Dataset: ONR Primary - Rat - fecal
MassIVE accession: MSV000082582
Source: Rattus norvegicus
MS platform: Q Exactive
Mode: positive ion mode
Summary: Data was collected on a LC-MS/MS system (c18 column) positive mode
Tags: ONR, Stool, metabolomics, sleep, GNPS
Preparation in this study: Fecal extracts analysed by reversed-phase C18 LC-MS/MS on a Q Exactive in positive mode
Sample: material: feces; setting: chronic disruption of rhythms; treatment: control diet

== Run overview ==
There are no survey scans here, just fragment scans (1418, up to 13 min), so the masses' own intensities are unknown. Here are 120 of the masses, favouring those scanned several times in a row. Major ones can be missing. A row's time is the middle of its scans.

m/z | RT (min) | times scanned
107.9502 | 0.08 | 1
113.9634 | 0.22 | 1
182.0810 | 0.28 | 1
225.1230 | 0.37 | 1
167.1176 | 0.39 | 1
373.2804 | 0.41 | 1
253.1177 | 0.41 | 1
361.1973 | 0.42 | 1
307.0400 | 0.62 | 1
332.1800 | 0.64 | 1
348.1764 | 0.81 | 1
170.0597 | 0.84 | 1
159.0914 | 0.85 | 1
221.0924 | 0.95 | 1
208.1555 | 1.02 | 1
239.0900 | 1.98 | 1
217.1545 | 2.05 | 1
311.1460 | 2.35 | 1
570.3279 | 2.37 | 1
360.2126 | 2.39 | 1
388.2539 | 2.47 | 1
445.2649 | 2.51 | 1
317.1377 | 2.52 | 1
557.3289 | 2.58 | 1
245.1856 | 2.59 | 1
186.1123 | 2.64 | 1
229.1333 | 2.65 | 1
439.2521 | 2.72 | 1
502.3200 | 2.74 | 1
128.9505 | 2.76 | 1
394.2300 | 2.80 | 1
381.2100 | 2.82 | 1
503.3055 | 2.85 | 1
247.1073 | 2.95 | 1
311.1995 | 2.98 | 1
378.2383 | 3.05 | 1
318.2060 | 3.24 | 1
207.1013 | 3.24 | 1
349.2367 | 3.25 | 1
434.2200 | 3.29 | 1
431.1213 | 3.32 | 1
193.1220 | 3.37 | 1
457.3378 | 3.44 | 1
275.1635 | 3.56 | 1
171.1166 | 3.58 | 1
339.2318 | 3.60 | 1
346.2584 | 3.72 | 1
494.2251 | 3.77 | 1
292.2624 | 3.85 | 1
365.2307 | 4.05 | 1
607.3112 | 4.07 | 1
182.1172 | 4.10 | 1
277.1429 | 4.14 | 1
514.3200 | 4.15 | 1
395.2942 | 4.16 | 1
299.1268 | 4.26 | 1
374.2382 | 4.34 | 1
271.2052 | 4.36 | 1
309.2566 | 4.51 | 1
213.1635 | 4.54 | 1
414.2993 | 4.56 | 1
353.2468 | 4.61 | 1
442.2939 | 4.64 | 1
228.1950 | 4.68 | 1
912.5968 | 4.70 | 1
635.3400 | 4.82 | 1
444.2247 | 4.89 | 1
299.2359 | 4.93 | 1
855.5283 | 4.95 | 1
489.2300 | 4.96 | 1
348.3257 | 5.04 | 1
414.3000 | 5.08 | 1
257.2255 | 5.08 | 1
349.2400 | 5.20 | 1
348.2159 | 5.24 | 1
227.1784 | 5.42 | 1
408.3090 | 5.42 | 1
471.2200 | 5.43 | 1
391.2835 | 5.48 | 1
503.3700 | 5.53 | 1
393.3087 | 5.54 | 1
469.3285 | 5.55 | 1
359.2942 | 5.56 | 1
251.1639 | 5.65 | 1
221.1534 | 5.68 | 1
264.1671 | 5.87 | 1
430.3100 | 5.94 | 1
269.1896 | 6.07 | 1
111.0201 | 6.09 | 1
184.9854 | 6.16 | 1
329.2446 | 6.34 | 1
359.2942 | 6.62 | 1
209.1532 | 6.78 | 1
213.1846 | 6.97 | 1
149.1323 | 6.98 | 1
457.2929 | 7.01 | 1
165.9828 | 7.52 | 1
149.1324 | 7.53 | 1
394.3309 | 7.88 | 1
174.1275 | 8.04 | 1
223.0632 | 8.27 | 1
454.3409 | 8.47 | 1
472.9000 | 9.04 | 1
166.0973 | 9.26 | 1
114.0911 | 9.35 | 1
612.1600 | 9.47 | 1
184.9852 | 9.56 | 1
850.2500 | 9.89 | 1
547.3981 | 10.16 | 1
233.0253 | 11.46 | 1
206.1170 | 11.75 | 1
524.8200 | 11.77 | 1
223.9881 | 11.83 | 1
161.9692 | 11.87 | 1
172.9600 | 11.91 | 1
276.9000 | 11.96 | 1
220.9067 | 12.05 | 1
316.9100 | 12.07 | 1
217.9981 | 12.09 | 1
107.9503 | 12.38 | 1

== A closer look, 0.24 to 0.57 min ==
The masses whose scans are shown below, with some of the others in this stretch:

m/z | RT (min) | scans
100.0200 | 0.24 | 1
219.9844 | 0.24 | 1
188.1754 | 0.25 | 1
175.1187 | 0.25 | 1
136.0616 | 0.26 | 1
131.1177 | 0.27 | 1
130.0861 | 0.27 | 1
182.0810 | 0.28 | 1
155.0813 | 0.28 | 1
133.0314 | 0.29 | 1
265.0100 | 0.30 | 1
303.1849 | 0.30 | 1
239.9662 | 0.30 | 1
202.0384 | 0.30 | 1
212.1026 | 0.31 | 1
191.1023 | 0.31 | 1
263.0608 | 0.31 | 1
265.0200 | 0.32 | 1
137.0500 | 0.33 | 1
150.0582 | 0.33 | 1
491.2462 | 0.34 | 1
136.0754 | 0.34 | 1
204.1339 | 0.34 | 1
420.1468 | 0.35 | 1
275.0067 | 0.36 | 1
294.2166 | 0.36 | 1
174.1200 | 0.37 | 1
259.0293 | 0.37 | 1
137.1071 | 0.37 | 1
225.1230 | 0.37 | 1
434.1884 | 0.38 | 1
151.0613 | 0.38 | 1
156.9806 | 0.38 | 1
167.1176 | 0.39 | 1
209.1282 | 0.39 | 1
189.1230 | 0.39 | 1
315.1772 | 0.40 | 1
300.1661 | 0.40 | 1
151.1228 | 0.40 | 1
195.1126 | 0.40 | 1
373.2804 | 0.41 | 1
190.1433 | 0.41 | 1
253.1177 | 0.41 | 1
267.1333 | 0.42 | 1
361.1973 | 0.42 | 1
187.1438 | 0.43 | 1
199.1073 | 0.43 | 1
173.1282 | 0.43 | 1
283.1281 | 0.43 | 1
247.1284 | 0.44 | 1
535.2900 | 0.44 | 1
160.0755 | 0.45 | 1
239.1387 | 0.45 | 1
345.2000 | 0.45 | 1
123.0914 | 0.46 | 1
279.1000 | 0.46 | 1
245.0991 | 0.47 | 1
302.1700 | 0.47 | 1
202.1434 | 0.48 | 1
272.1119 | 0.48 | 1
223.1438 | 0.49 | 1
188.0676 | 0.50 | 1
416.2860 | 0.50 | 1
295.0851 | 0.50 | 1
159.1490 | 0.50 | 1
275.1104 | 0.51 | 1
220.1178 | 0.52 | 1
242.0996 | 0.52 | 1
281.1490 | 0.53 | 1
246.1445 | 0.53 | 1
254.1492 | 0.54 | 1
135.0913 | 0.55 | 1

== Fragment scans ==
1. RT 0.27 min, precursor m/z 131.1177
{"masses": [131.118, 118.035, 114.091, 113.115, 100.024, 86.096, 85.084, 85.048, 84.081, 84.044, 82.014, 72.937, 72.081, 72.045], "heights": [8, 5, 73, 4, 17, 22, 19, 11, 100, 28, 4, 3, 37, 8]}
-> C6H15N2O+; most likely C6H14N2O as [M+H]+. No structure assigned.
Candidates for C6H14N2O [M+H]+, with the chance of each: N-acetylputrescine, CC(=O)NCCCCN (37%); NCCCCNCC=O (in silico) (6%); something else (57%)
Fragment ions: 72.045 C3H6NO+ (C3H9N lost); 72.081 C4H10N+ (C2H5NO lost); 84.081 C5H10N+ (CH5NO lost); 86.096 C5H12N+ (CH3NO lost); 114.091 C6H12NO+ (NH3 lost); 131.118 precursor

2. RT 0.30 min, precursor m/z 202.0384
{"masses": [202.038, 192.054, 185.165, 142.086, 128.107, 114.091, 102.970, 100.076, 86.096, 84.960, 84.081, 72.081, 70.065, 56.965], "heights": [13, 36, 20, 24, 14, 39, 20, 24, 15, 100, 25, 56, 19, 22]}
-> Small ions: 70.065 C4H8N+. Commonly read as 70.065 (proline immonium), though other structures fit.

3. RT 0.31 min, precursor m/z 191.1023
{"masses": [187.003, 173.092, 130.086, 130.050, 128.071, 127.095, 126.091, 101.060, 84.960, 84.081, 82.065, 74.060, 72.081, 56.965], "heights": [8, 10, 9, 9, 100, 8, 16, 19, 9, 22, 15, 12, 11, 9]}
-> C7H15N2O4+; most likely C7H14N2O4 as [M+H]+. No structure assigned. Class: Carboxylic acids and derivatives.
Candidates for C7H14N2O4 [M+H]+, with the chance of each: 2,6-diaminopimelic acid, NC(CCCC(N)C(=O)O)C(=O)O (28%); something else (72%)
Fragment ions: 72.081 C4H10N+; 74.060 C3H8NO+; 82.065 C5H8N+; 84.081 C5H10N+; 101.060 C5H9O2+ (C2H6N2O2 lost); 128.071 C6H10NO2+ (CH5NO2 lost); 130.050 C5H8NO3+ (C2H7NO lost); 130.086 C6H12NO2+ (CH3NO2 lost); 173.092 C7H13N2O3+ (H2O lost)

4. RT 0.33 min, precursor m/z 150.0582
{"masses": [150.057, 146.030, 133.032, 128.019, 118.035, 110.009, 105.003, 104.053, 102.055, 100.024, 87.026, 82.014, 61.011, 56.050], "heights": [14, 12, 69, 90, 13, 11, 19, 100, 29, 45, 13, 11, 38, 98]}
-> Best structure, with high confidence: Methionine, CSCCC(N)C(=O)O (C5H11NO2S, [M+H]+). Class: Carboxylic acids and derivatives.
Candidates for C5H11NO2S [M+H]+, with the chance of each: Methionine, CSCCC(N)C(=O)O (96%); something else (4%)
Fragment ions: 56.050 C3H6N+ (C2H6O2S lost); 61.011 C2H5S+ (C3H7NO2 lost); 87.026 C4H7S+ (CH5NO2 lost); 102.055 C4H8NO2+ (CH4S lost); 104.053 C4H10NS+ (CH2O2 lost); 133.032 C5H9O2S+ (NH3 lost); 150.057 precursor

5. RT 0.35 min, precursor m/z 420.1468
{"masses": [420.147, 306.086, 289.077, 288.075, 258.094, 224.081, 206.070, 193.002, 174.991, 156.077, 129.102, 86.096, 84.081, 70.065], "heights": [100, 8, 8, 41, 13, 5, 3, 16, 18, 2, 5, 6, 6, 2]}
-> Tentative composition C15H27NNaO11+. This scan alone may not settle the call.

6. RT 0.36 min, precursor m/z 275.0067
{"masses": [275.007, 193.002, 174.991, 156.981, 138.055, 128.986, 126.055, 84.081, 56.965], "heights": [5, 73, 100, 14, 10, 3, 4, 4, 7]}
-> Reads as metal adduct ion.

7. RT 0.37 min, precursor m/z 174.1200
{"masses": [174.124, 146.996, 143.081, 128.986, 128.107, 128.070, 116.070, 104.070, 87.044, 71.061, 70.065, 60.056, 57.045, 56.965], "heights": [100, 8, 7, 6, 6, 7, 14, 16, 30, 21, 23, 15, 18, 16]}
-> Unknown.

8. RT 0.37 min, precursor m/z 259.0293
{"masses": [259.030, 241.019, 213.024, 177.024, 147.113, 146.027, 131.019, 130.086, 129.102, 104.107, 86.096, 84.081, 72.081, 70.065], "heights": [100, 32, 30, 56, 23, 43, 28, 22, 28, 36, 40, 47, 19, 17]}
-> Neutral losses: H2O to 241.019, CH2O2 to 213.024. Ranked ion formulas (unconfirmed): C10H12ClN2O2S+ 0.84. Top candidate: [M+H]+ of C10H11ClN2O2S. If C10H12ClN2O2S+: fragments: 241.019 C10H10ClN2OS+, 213.024 C9H10ClN2S+, 177.024 C6H10ClN2S+, 146.027 C5H8NO2S+, 84.081 C5H10N+, 72.081 C4H10N+, 70.065 C4H8N+.

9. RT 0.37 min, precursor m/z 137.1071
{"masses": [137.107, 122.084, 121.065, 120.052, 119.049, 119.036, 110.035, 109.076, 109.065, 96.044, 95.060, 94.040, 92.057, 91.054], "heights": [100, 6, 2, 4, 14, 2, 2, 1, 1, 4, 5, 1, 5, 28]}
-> C8H13N2+; most likely C8H12N2 as [M+H]+. No structure assigned.
Candidates for C8H12N2 [M+H]+, with the chance of each: 2-Isopropyl-5-methylpyrazine, Cc1cnc(C(C)C)cn1 (6%); 2,6-Diethylpyrazine, CCc1cncc(CC)n1 (3%); 2,5-diethylpyrazine, CCc1cnc(CC)cn1 (3%); something else (88%)
Fragment ions: 91.054 C7H7+ (CH6N2 lost); 95.060 C5H7N2+ (C3H6 lost); 109.076 C6H9N2+ (C2H4 lost); 122.084 C7H10N2+•; 137.107 precursor

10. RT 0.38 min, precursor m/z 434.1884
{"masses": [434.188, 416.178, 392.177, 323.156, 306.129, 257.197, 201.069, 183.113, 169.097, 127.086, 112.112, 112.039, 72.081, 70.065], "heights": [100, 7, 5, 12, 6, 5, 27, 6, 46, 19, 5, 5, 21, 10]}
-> C17H32N5O4S2+; most likely C17H31N5O4S2 as [M+H]+. No structure assigned. Class: Carboxylic acids and derivatives.
Fragment ions: 70.065 C4H8N+; 72.081 C4H10N+; 112.039 C5H6NO2+; 112.112 C7H14N+; 127.086 C6H11N2O+; 169.097 C8H13N2O2+; 183.113 C9H15N2O2+; 257.197 C12H25N4O2+; 306.129 C12H24N3O2S2+; 323.156 C12H27N4O2S2+; 392.177 C15H30N5O3S2+ (C2H2O lost); 416.178 C17H30N5O3S2+ (H2O lost); 434.188 precursor

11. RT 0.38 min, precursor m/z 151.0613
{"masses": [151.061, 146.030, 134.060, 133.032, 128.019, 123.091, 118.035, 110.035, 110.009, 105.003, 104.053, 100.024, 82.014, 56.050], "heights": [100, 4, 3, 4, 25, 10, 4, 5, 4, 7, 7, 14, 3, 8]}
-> Tentative composition C5H12NO2S+. The selected precursor is its M+1 isotope peak.

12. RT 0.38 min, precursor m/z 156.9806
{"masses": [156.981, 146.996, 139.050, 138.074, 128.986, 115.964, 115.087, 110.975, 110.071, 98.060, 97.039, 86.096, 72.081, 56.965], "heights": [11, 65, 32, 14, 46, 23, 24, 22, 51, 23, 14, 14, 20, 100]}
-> Neutral losses: CO to 128.986, CH2O2 to 110.975.

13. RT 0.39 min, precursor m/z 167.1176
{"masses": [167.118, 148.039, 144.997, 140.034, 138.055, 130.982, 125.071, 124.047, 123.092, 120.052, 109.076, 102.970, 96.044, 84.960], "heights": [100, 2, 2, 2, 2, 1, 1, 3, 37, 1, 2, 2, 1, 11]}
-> Ion formula C9H15N2O+; adduct and structure open. This scan alone may not settle the call.
Fragment ions: 109.076 C6H9N2+ (C3H6O lost); 123.092 C7H11N2+ (C2H4O lost); 167.118 precursor

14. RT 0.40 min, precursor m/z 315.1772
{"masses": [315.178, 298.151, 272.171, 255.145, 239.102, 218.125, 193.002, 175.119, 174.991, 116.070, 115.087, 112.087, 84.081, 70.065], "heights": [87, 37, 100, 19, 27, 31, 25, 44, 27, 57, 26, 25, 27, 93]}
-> C12H23N6O4+; most likely C12H22N6O4 as [M+H]+. No structure assigned. Class: Polypeptides.
Fragment ions: 70.065 C4H8N+; 84.081 C5H10N+; 112.087 C5H10N3+; 115.087 C5H11N2O+; 116.070 C5H10NO2+; 175.119 C6H15N4O2+; 218.125 C7H16N5O3+ (C5H7NO lost); 255.145 C11H19N4O3+ (CH4N2O lost); 272.171 C11H22N5O3+ (HNCO lost); 298.151 C12H20N5O4+ (NH3 lost); 315.178 precursor

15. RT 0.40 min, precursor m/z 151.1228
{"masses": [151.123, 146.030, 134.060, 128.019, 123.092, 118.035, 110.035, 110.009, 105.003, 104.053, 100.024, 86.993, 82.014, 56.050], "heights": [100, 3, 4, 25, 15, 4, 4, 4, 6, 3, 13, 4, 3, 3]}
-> Ion formula C9H15N2+; adduct and structure open. This scan alone may not settle the call.

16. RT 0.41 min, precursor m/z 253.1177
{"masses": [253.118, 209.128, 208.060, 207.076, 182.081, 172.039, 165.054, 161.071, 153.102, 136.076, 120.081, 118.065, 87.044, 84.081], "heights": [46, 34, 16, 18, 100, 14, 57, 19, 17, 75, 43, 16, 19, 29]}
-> C12H17N2O4+; most likely C12H16N2O4 as [M+H]+. No structure assigned.
Fragment ions: 84.081 C5H10N+; 87.044 C4H7O2+; 118.065 C8H8N+; 120.081 C8H10N+; 136.076 C8H10NO+; 153.102 C8H13N2O+; 161.071 C9H9N2O+ (C3H8O3 lost); 165.054 C9H9O3+ (C3H8N2O lost); 172.039 C10H6NO2+; 182.081 C9H12NO3+ (C3H5NO lost); 207.076 C10H11N2O3+ (C2H6O lost); 208.060 C10H10NO4+ (C2H7N lost); 209.128 C11H17N2O2+ (CO2 lost); 253.118 precursor

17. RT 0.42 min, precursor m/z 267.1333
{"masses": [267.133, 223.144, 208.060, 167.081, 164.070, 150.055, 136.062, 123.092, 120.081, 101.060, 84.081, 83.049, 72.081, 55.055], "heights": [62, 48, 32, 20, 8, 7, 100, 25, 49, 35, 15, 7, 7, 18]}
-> Tentative composition C13H19N2O4+. Another ion of the same compound would help confirm this.
Fragment ions: 55.055 C4H7+; 72.081 C4H10N+; 83.049 C5H7O+; 84.081 C5H10N+; 101.060 C5H9O2+; 120.081 C8H10N+; 123.092 C7H11N2+; 150.055 C8H8NO2+; 164.070 C9H10NO2+; 167.081 C8H11N2O2+; 208.060 C10H10NO4+ (C3H9N lost); 223.144 C12H19N2O2+ (CO2 lost); 267.133 precursor

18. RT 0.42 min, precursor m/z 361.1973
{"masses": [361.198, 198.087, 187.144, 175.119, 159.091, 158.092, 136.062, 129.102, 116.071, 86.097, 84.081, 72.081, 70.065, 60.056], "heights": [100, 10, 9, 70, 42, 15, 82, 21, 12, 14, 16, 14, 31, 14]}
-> Ranked ion formulas (unconfirmed): C17H25N6O3+ 0.56. Top candidate: [M+H]+ of C17H24N6O3. If C17H25N6O3+: fragments: 198.087 C8H12N3O3+, 187.144 C9H19N2O2+, 175.119 C6H15N4O2+, 159.091 C10H11N2+, 158.092 C6H12N3O2+, 136.062 C5H6N5+, 129.102 C6H13N2O+, 116.071 C5H10NO2+, 86.097 C5H12N+, 84.081 C5H10N+, 72.081 C4H10N+, 70.065 C4H8N+.

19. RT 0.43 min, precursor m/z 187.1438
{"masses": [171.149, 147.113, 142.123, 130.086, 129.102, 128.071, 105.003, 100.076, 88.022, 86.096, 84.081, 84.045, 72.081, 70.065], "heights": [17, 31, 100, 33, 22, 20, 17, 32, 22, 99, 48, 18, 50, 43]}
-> Ion formula C9H19N2O2+; adduct and structure open.
Fragment ions: 70.065 C4H8N+; 72.081 C4H10N+; 84.045 C4H6NO+; 84.081 C5H10N+; 86.096 C5H12N+; 100.076 C5H10NO+ (C4H9NO lost); 128.071 C6H10NO2+ (C3H9N lost); 129.102 C6H13N2O+ (C3H6O lost); 130.086 C6H12NO2+ (C3H7N lost); 142.123 C8H16NO+ (CH3NO lost); 147.113 C6H15N2O2+ (C3H4 lost)

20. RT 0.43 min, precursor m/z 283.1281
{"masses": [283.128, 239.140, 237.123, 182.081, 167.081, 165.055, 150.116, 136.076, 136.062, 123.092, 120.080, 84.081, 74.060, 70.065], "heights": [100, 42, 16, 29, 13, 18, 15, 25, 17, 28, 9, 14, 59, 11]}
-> Likely Thr-Tyr, CC(O)C(N)C(=O)NC(Cc1ccc(O)cc1)C(=O)O or a close isomer (C13H18N2O5, [M+H]+). Class: Carboxylic acids and derivatives.
Fragment ions: 70.065 C4H8N+; 74.060 C3H8NO+; 84.081 C5H10N+; 120.080 C8H10N+; 123.092 C7H11N2+; 136.076 C8H10NO+; 150.116 C9H14N2+•; 165.055 C9H9O3+; 167.081 C8H11N2O2+; 182.081 C9H12NO3+; 237.123 C12H17N2O3+ (CH2O2 lost); 239.140 C12H19N2O3+ (CO2 lost); 283.128 precursor

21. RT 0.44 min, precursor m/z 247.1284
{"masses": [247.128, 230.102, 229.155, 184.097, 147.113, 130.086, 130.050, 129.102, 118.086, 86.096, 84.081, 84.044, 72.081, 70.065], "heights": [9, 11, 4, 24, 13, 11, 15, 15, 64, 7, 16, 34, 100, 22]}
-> Tentatively gamma-glutamylvaline, CC(C)C(NC(=O)CCC(N)C(=O)O)C(=O)O (C10H18N2O5, [M+H]+). Class: Carboxylic acids and derivatives.
Candidates for C10H18N2O5 [M+H]+, with the chance of each: gamma-glutamylvaline, CC(C)C(NC(=O)CCC(N)C(=O)O)C(=O)O (68%); 2-amino-5-[[(1S)-1-carboxybutyl]amino]-5-oxopentanoic acid, CCCC(NC(=O)CCC(N)C(=O)O)C(=O)O (4%); something else (28%)
Fragment ions: 70.065 C4H8N+; 72.081 C4H10N+; 84.044 C4H6NO+; 84.081 C5H10N+; 86.096 C5H12N+; 118.086 C5H12NO2+; 129.102 C6H13N2O+; 130.050 C5H8NO3+; 130.086 C6H12NO2+; 147.113 C6H15N2O2+; 184.097 C9H14NO3+ (CH5NO2 lost); 230.102 C10H16NO5+ (NH3 lost); 247.128 precursor

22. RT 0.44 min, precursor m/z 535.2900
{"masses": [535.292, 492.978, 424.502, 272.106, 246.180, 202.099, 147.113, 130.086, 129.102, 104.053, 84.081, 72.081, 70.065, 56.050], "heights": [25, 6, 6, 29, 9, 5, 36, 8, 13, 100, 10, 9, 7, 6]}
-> Small ions: 147.113 C6H15N2O2+, 130.086 C6H12NO2+, 129.102 C6H13N2O+, 84.081 C5H10N+, 72.081 C4H10N+, 70.065 C4H8N+, 56.050 C3H6N+.

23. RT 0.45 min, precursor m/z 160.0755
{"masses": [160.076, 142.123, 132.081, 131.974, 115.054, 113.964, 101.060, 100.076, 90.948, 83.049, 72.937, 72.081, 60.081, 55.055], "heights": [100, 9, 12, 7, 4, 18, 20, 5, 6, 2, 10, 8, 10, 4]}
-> Tentative composition C10H10NO+.

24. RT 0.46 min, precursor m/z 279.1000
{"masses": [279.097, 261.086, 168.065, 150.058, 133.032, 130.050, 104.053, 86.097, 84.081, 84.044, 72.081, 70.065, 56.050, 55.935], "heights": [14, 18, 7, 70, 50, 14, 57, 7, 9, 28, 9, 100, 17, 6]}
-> Best structure, with high confidence: gamma-Glutamylmethionine, CSCCC(NC(=O)CCC(N)C(=O)O)C(=O)O (C10H18N2O5S, [M+H]+).
Candidates for C10H18N2O5S [M+H]+, with the chance of each: gamma-Glutamylmethionine, CSCCC(NC(=O)CCC(N)C(=O)O)C(=O)O (96%); something else (4%)
Fragment ions: 56.050 C3H6N+; 70.065 C4H8N+; 72.081 C4H10N+; 84.044 C4H6NO+; 84.081 C5H10N+; 86.097 C5H12N+; 104.053 C4H10NS+; 130.050 C5H8NO3+ from *C(=O)CCC(N)C(=O)O; 133.032 C5H9O2S+ from *C(CCSC)C(=O)O; 150.058 C5H12NO2S+ from *NC(CCSC)C(=O)O; 168.065 C8H10NO3+

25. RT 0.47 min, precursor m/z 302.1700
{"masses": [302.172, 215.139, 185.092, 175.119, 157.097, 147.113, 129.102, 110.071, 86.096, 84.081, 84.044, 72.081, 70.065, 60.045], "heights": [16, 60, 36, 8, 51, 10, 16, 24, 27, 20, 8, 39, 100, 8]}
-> Likely Ser-Pro-Val, CC(C)C(NC(=O)C1CCCN1C(=O)C(N)CO)C(=O)O or a close isomer (C13H23N3O5, [M+H]+). Class: Carboxylic acids and derivatives.
Fragment ions: 60.045 C2H6NO+; 70.065 C4H8N+; 72.081 C4H10N+; 84.044 C4H6NO+; 84.081 C5H10N+; 86.096 C5H12N+; 110.071 C5H8N3+; 129.102 C6H13N2O+; 147.113 C6H15N2O2+; 157.097 C7H13N2O2+; 185.092 C8H13N2O3+; 215.139 C10H19N2O3+ (C3H5NO2 lost); 302.172 precursor

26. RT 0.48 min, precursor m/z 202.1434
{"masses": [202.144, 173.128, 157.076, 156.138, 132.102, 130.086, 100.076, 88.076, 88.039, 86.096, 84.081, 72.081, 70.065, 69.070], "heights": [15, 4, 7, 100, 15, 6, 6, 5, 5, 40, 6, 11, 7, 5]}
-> C10H20NO3+; most likely C10H19NO3 as [M+H]+. No structure assigned. Class: Carboxylic acids and derivatives.
Candidates for C10H19NO3 [M+H]+, with the chance of each: CC(=O)C(C)NC(CC(C)C)C(=O)O (in silico) (8%); CCC(C)C(NC(C)C(C)=O)C(=O)O (in silico) (7%); something else (85%)
Fragment ions: 69.070 C5H9+; 70.065 C4H8N+; 72.081 C4H10N+; 84.081 C5H10N+; 86.096 C5H12N+; 88.039 C3H6NO2+; 88.076 C4H10NO+; 100.076 C5H10NO+; 130.086 C6H12NO2+ (C4H8O lost); 132.102 C6H14NO2+ (C4H6O lost); 156.138 C9H18NO+ (CH2O2 lost); 202.144 precursor

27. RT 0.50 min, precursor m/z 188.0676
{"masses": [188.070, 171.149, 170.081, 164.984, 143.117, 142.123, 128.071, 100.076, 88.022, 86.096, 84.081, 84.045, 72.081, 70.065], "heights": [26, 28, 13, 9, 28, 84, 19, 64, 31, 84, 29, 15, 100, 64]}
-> Ion formula C9H11NNaO2+; adduct and structure open. Another ion of the same compound would help confirm this.

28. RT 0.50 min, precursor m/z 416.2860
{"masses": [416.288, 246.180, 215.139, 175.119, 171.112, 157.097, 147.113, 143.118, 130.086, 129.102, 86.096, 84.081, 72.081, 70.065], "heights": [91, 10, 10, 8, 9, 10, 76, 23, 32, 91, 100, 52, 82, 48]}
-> C19H38N5O5+; most likely C19H37N5O5 as [M+H]+. No structure assigned. Class: Polypeptides.
Fragment ions: 70.065 C4H8N+; 72.081 C4H10N+; 84.081 C5H10N+; 86.096 C5H12N+; 129.102 C6H13N2O+; 130.086 C6H12NO2+; 143.118 C7H15N2O+; 147.113 C6H15N2O2+; 157.097 C7H13N2O2+; 171.112 C8H15N2O2+; 175.119 C6H15N4O2+; 215.139 C10H19N2O3+; 246.180 C11H24N3O3+; 416.288 precursor

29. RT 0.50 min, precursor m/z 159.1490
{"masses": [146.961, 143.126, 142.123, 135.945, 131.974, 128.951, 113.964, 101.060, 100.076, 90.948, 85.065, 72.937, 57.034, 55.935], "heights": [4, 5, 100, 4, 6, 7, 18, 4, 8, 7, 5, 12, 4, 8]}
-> C8H19N2O+; most likely C8H18N2O as [M+H]+. No structure assigned.
Candidates for C8H18N2O [M+H]+, with the chance of each: N-(3-aminopropyl)pentanamide, CCCCC(=O)NCCCN (in silico) (5%); putrescine-C4:0, CCCC(=O)NCCCCN (5%); 5-amino-N-propylpentanamide, CCCNC(=O)CCCCN (3%); something else (87%)
Fragment ions: 57.034 C3H5O+; 85.065 C5H9O+ (C3H10N2 lost); 100.076 C5H10NO+ (C3H9N lost); 142.123 C8H16NO+ (NH3 lost)

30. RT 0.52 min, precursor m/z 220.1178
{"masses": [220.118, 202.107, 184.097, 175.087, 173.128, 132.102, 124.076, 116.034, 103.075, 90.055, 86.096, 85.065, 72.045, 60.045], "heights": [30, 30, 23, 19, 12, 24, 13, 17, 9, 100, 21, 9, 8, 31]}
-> [M+H]+ of C9H17NO5. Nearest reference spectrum pantothenic acid, CC(C)(CO)C(O)C(=O)NCCC(=O)O; the fit is partial, so an isomer is as likely.
Fragment ions: 72.045 C3H6NO+; 85.065 C5H9O+; 86.096 C5H12N+; 90.055 C3H8NO2+; 103.075 C5H11O2+; 116.034 C4H6NO3+; 124.076 C7H10NO+; 184.097 C9H14NO3+ (2 H2O lost); 202.107 C9H16NO4+ (H2O lost); 220.118 precursor

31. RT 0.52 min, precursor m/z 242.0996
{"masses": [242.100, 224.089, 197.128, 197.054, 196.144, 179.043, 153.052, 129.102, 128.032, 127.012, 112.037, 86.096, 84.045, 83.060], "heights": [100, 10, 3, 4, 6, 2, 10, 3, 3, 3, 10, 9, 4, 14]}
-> Comes out with scan 30, and the two masses fit one molecule, C9H17NO5, as [M+H]+ there and [M+Na]+ here. [M+Na]+ of C9H17NO5, probably pantothenic acid, CC(C)(CO)C(O)C(=O)NCCC(=O)O.
Candidates for C9H17NO5 [M+Na]+, with the chance of each: pantothenic acid, CC(C)(CO)C(O)C(=O)NCCC(=O)O (85%); something else (15%)
Fragment ions: 84.045 C4H6NO+; 86.096 C5H12N+; 112.037 C3H7NNaO2+; 128.032 C3H7NNaO3+; 153.052 C6H10NaO3+ (C3H7NO2 lost); 224.089 C9H15NNaO4+ (H2O lost); 242.100 precursor

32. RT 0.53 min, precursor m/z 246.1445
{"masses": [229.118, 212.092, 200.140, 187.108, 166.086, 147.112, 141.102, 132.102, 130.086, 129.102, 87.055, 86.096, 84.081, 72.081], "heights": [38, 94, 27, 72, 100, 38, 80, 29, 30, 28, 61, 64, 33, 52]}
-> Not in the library, but it fragments like aspartylleucine (CC(C)CC(NC(=O)C(N)CC(=O)O)C(=O)O) offset by -0.9840 = +HN -O. So [M+H]+ of C10H19N3O4. The link is tentative.
Fragment ions: 72.081 C4H10N+; 84.081 C5H10N+; 86.096 C5H12N+; 87.055 C3H7N2O+; 129.102 C6H13N2O+; 132.102 C6H14NO2+; 141.102 C7H13N2O+; 166.086 C9H12NO2+; 187.108 C8H15N2O3+ (C2H5NO lost); 229.118 C10H17N2O4+ (NH3 lost)

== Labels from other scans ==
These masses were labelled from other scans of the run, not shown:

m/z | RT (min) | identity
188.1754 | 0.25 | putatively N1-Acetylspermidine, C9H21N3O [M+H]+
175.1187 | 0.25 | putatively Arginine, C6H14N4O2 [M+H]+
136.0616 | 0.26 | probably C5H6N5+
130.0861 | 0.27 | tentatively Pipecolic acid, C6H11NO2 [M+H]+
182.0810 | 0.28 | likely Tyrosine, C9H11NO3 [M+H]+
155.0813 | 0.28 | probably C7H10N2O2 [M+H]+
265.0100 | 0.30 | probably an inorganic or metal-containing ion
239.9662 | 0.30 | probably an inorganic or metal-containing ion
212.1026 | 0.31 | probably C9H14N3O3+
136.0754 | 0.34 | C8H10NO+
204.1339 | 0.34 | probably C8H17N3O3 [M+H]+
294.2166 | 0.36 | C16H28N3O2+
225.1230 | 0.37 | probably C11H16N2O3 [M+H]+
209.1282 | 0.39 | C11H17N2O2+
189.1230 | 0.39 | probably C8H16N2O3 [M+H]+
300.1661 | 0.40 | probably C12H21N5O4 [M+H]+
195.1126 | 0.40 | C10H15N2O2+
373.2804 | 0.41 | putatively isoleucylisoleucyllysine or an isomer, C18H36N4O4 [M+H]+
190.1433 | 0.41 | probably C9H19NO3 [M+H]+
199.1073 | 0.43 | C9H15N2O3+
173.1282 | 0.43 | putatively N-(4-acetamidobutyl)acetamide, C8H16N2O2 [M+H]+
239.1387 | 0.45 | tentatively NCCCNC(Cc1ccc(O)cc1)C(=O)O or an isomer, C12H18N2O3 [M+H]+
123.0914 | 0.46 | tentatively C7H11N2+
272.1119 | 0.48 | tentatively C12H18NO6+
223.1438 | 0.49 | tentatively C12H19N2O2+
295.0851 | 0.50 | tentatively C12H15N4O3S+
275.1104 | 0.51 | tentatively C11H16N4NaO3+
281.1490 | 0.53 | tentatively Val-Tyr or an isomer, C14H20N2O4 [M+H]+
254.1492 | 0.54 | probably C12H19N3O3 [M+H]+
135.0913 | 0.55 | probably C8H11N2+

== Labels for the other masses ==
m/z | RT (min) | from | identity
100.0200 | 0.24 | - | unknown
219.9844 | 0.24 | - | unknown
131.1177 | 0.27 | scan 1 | probably C6H14N2O [M+H]+
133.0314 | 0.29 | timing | probably [M+H-NH3]+ of the molecule that gives 150.0582 (Methionine)
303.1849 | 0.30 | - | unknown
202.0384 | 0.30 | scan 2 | unknown
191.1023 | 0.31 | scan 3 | probably C7H14N2O4 [M+H]+
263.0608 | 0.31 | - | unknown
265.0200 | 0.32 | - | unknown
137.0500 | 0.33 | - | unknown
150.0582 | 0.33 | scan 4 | Methionine, C5H11NO2S [M+H]+
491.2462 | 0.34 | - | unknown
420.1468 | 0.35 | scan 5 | tentatively C15H27NNaO11+
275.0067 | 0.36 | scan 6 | probably a metal adduct ion
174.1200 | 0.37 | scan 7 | unknown
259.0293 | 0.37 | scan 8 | unknown
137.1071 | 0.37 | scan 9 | probably C8H12N2 [M+H]+
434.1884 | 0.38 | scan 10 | probably C17H31N5O4S2 [M+H]+
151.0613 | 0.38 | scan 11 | perhaps an isotope peak of C5H12NO2S+
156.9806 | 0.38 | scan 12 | unknown
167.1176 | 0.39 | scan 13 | probably C9H15N2O+
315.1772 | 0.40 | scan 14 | probably C12H22N6O4 [M+H]+
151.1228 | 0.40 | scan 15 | probably C9H15N2+
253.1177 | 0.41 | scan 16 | probably C12H16N2O4 [M+H]+
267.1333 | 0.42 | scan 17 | tentatively C13H19N2O4+
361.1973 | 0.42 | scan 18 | unknown
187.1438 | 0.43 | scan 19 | C9H19N2O2+
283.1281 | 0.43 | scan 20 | likely Thr-Tyr or an isomer, C13H18N2O5 [M+H]+
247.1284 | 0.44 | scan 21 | tentatively gamma-glutamylvaline, C10H18N2O5 [M+H]+
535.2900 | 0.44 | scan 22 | unknown
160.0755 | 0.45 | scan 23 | tentatively C10H10NO+
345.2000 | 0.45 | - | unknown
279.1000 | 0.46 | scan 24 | gamma-Glutamylmethionine, C10H18N2O5S [M+H]+
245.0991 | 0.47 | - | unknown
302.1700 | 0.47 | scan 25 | likely Ser-Pro-Val or an isomer, C13H23N3O5 [M+H]+
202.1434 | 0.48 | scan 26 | probably C10H19NO3 [M+H]+
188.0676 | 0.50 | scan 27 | probably C9H11NNaO2+
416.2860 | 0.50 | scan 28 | probably C19H37N5O5 [M+H]+
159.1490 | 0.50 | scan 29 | probably C8H18N2O [M+H]+
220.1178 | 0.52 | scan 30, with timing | probably [M+H]+ of the molecule that gives 242.0996 (likely pantothenic acid)
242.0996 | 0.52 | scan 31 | likely pantothenic acid, C9H17NO5 [M+Na]+
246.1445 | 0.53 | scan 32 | probably C10H19N3O4 [M+H]+

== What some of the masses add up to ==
- At 0.33 min, 2 masses probably come from one molecule, Methionine (C5H11NO2S): 150.0582 [M+H]+ and 133.0314 [M+H-NH3]+.
- At 0.52 min, 2 masses probably come from one molecule, likely pantothenic acid (C9H17NO5): 242.0996 [M+Na]+ and 220.1178 [M+H]+.